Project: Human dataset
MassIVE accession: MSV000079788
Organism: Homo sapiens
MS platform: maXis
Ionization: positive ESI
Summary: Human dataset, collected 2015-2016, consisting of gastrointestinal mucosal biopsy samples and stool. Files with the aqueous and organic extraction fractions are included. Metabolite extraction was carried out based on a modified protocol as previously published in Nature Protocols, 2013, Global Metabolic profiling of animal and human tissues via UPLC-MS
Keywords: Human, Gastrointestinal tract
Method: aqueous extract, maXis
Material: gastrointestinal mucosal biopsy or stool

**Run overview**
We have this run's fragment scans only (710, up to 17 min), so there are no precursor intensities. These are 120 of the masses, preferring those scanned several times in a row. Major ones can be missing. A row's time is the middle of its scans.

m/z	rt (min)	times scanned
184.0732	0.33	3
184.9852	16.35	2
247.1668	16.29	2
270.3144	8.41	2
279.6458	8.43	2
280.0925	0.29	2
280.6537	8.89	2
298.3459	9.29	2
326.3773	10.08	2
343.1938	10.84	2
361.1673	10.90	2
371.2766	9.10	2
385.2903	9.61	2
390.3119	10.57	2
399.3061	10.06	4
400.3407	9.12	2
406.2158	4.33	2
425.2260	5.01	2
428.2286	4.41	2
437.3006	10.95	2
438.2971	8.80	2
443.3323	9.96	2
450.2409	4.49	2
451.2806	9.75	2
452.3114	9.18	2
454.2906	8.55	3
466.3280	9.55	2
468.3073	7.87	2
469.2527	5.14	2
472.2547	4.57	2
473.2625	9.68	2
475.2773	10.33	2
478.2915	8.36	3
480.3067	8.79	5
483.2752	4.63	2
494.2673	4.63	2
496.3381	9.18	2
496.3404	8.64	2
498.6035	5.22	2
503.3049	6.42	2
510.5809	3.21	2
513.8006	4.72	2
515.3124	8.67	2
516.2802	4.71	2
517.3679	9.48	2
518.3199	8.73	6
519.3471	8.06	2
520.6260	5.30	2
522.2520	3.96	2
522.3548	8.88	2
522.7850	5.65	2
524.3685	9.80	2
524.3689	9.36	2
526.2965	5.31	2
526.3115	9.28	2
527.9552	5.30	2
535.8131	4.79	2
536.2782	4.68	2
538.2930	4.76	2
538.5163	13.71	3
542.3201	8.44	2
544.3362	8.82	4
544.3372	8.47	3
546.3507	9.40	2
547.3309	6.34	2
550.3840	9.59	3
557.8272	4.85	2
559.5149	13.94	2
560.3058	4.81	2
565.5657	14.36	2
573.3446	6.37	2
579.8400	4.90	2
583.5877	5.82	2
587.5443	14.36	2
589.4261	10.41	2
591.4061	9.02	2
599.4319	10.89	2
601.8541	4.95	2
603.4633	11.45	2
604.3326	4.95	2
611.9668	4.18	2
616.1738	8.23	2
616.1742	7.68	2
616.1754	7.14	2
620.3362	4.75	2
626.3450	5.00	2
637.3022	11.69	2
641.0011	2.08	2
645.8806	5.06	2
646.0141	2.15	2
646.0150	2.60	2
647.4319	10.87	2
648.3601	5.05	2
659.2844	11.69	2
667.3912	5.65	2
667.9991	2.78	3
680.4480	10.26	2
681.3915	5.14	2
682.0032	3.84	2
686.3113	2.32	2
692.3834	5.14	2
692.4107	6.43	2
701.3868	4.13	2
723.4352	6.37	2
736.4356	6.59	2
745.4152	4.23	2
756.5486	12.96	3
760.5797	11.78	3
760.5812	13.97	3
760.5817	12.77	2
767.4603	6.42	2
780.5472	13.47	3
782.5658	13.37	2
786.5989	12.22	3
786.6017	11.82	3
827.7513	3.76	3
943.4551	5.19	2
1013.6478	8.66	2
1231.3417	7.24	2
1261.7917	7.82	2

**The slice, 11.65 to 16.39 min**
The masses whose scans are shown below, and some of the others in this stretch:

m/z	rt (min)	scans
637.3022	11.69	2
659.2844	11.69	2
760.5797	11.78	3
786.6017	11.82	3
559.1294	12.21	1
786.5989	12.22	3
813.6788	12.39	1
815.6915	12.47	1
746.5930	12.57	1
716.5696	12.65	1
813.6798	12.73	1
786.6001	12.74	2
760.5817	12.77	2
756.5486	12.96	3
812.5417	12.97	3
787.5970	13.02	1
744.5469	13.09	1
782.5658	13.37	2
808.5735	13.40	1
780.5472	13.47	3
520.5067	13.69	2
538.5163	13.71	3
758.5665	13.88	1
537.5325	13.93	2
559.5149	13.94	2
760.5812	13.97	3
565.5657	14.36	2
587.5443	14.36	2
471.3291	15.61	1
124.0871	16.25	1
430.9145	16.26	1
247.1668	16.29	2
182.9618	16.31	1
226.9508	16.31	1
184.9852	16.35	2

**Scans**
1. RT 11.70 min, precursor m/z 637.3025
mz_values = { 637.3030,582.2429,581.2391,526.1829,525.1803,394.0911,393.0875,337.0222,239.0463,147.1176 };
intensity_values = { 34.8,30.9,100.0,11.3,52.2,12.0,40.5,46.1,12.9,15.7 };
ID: Ion formula probably C33H51O8P2+. (p = 0.58).
Chance of each structure for C33H50O8P2 [M+H]+:
CC(C)(C)c1ccc(OP2(=O)OCC3(CO2)COP(=O)(Oc2ccc(C(C)(C)C)cc2C(C)(C)C)OC3)c(C(C)(C)C)c1 0.47
other 0.53
Fragment ions:
147.1176 C11H15+
239.0463 C11H12O4P+
393.0875 C15H23O8P2+
525.1803 C25H35O8P2+
581.2391 C29H43O8P2+ (C4H8 lost)
637.3030 C33H51O8P2+ (precursor)

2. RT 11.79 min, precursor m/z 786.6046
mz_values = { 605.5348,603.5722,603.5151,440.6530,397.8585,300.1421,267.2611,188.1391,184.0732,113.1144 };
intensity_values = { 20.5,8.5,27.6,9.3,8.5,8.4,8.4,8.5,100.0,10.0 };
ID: Ion formula C44H85NO8P+; adduct and structure open. (p = 0.91). Likely class: Glycerophospholipids. A better scan would help confirm this.
Fragment ions:
184.0732 C5H15NO4P+

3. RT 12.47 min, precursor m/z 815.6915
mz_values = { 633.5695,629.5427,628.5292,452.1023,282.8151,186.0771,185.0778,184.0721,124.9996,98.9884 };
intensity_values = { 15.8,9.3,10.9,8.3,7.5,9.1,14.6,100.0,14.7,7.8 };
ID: Probably SM 42:1;O2, C47H95N2O6P, as [M+H]+. A better scan would help confirm this. (p = 0.74).
Fragment ions:
124.9996 C2H6O4P+
184.0721 C5H15NO4P+
633.5695 C36H78N2O4P+

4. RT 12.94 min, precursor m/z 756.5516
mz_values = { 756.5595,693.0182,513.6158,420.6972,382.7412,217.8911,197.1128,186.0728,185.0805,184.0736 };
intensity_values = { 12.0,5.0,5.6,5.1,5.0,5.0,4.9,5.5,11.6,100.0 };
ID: Likely formula C42H78NO8P ([M+H]+, ion C42H79NO8P+). (p = 0.92). Likely class: Glycerophospholipids.
Fragment ions:
185.0805 C9H13O4+
756.5595 C42H79NO8P+ (precursor)

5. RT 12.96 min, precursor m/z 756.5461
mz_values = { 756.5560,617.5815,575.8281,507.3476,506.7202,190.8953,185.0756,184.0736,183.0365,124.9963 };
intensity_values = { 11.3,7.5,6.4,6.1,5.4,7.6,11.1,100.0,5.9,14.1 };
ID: Probably PC 34:3, C42H78NO8P, as [M+H]+. (p = 0.74)

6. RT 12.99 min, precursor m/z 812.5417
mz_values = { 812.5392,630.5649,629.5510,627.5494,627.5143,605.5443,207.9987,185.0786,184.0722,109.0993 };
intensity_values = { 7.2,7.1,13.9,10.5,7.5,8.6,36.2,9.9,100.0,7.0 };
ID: Likely formula C44H78NO10P ([M+H]+, ion C44H79NO10P+). (p = 0.87). Likely class: Glycerophospholipids.
Fragment ions:
184.0722 C5H15NO4P+
207.9987 C5H7NO6P+
629.5510 C41H73O4+
812.5392 C44H79NO10P+ (precursor)

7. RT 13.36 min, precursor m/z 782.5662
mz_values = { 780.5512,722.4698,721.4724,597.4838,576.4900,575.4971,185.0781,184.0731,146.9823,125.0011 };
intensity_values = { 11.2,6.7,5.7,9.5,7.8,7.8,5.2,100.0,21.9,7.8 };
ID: Ion formula probably C44H81NO8P+. (p = 0.70). Likely class: Glycerophospholipids.
Fragment ions:
184.0731 C5H15NO4P+

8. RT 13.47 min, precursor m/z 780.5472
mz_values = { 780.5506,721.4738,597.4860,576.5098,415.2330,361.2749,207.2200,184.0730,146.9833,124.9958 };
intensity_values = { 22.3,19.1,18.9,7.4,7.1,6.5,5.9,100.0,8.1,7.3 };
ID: Likely formula C44H78NO8P ([M+H]+, ion C44H79NO8P+). (p = 0.74). Likely class: Glycerophospholipids.
Fragment ions:
146.9833 C4H4O4P+
184.0730 C5H15NO4P+
721.4738 C41H70O8P+ (C3H9N lost)
780.5506 C44H79NO8P+ (precursor)

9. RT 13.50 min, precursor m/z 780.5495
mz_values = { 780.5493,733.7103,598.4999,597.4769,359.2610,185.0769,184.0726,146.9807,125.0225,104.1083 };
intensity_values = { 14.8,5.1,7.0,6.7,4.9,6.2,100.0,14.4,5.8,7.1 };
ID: Likely formula C44H78NO8P ([M+H]+, ion C44H79NO8P+). (p = 0.94). Likely class: Glycerophospholipids.
Fragment ions:
125.0225 C6H5O3+
184.0726 C5H15NO4P+
780.5493 C44H79NO8P+ (precursor)

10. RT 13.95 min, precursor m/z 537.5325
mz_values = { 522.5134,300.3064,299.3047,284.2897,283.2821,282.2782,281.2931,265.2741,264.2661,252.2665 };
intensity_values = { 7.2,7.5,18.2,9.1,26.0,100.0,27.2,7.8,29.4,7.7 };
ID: Ion formula probably C34H69N2O2+. (p = 0.63).
Chance of each structure for C34H68N2O2 [M+H]+:
N-[2-(hexadecanoylamino)ethyl]hexadecanamide, CCCCCCCCCCCCCCCC(=O)NCCNC(=O)CCCCCCCCCCCCCCC 0.33
N-(2-aminoethyl)-N-hexadecanoylhexadecanamide, CCCCCCCCCCCCCCCC(=O)N(CCN)C(=O)CCCCCCCCCCCCCCC 0.04
other 0.63
Fragment ions:
252.2665 C17H34N+
264.2661 C18H34N+
281.2931 C18H37N2+
282.2782 C18H36NO+
299.3047 C18H39N2O+

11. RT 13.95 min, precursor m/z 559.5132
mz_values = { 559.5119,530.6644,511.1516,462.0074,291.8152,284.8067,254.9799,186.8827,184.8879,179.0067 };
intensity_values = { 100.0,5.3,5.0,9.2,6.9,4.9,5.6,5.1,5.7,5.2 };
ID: Ion formula probably C34H68N2NaO2+. This ion alone may not settle the call.

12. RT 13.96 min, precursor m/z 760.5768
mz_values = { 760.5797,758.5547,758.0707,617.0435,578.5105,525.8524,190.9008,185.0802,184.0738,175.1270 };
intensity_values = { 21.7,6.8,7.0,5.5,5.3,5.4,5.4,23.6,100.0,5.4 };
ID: Tentatively the lipid PC 34:1 (C42H82NO8P, [M+H]+). (p = 0.59).
Fragment ions:
185.0802 C9H13O4+
578.5105 C36H68NO4+
760.5797 C42H83NO8P+ (precursor)

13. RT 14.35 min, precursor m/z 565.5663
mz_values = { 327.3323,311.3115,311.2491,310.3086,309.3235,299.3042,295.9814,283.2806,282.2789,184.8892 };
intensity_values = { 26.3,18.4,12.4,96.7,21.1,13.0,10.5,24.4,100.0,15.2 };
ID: Ion formula probably C36H73N2O2+. (p = 0.58).
Chance of each structure for C36H72N2O2 [M+H]+:
N-[2-(hexadecanoylamino)ethyl]octadecanamide, CCCCCCCCCCCCCCCCCC(=O)NCCNC(=O)CCCCCCCCCCCCCCC 0.27
N-[4-(hexadecanoylamino)butyl]hexadecanamide, CCCCCCCCCCCCCCCC(=O)NCCCCNC(=O)CCCCCCCCCCCCCCC 0.09
other 0.64
Fragment ions:
282.2789 C18H36NO+
299.3042 C18H39N2O+
309.3235 C20H41N2+
310.3086 C20H40NO+

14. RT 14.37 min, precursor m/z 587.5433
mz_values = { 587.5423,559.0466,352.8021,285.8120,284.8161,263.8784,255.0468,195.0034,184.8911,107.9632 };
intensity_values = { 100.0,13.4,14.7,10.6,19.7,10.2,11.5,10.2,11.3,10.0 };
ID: Ion formula probably C36H72N2NaO2+. This ion alone may not settle the call.

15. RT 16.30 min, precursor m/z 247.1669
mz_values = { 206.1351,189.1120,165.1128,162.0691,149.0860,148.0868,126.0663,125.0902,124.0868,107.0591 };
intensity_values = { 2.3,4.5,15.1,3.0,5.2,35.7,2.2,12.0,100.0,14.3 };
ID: Ion formula probably C12H19N6+. (p = 0.74).
Fragment ions:
107.0591 C6H7N2+
124.0868 C6H10N3+
148.0868 C8H10N3+ (C4H9N3 lost)
165.1128 C8H13N4+ (C4H6N2 lost)
189.1120 C10H13N4+ (C2H6N2 lost)

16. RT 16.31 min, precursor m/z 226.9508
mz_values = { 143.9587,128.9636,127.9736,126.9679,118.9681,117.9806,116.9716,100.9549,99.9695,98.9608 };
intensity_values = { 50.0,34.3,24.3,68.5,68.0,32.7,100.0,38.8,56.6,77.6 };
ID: Likely salt cluster ion. (p = 0.80)

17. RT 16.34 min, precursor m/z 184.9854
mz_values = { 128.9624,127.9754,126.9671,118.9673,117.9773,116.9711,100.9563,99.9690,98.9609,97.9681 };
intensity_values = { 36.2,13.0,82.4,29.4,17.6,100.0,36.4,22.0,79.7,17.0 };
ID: Likely inorganic or metal-containing ion. (p = 0.80)

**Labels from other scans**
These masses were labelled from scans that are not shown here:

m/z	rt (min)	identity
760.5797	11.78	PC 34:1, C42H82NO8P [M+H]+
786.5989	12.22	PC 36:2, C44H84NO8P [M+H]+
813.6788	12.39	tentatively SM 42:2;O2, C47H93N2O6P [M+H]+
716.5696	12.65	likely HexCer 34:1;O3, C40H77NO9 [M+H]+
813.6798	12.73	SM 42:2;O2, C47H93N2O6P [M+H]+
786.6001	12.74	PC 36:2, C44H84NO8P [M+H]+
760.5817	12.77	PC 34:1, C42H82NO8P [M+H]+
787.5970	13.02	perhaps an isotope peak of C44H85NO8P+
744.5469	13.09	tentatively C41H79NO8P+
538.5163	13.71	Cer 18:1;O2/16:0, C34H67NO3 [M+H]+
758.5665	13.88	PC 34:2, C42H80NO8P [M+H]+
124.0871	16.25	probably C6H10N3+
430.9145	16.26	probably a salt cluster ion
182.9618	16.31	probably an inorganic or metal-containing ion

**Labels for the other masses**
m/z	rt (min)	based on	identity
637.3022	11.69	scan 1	tentatively C33H51O8P2+
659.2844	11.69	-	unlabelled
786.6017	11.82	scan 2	probably C44H85NO8P+
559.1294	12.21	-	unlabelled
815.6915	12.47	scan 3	likely SM 42:1;O2, C47H95N2O6P [M+H]+
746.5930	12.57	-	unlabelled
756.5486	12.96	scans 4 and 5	likely PC 34:3, C42H78NO8P [M+H]+
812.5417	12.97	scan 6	probably C44H78NO10P [M+H]+
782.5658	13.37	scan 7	tentatively C44H81NO8P+
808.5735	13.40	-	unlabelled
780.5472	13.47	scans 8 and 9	probably C44H78NO8P [M+H]+
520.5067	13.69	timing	probably [M+H-H2O]+ of the molecule that gives 538.5163 (Cer 18:1;O2/16:0)
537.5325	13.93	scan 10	tentatively C34H69N2O2+
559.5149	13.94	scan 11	tentatively C34H68N2NaO2+
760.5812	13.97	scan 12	tentatively PC 34:1, C42H82NO8P [M+H]+
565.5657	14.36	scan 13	tentatively C36H73N2O2+
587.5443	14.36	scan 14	tentatively C36H72N2NaO2+
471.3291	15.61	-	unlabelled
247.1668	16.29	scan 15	tentatively C12H19N6+
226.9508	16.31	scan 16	probably a salt cluster ion
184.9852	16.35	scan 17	probably an inorganic or metal-containing ion

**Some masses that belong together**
- At 13.71 min, 2 masses probably come from one molecule, Cer 18:1;O2/16:0 (C34H67NO3): 538.5163 [M+H]+ and 520.5067 [M+H-H2O]+.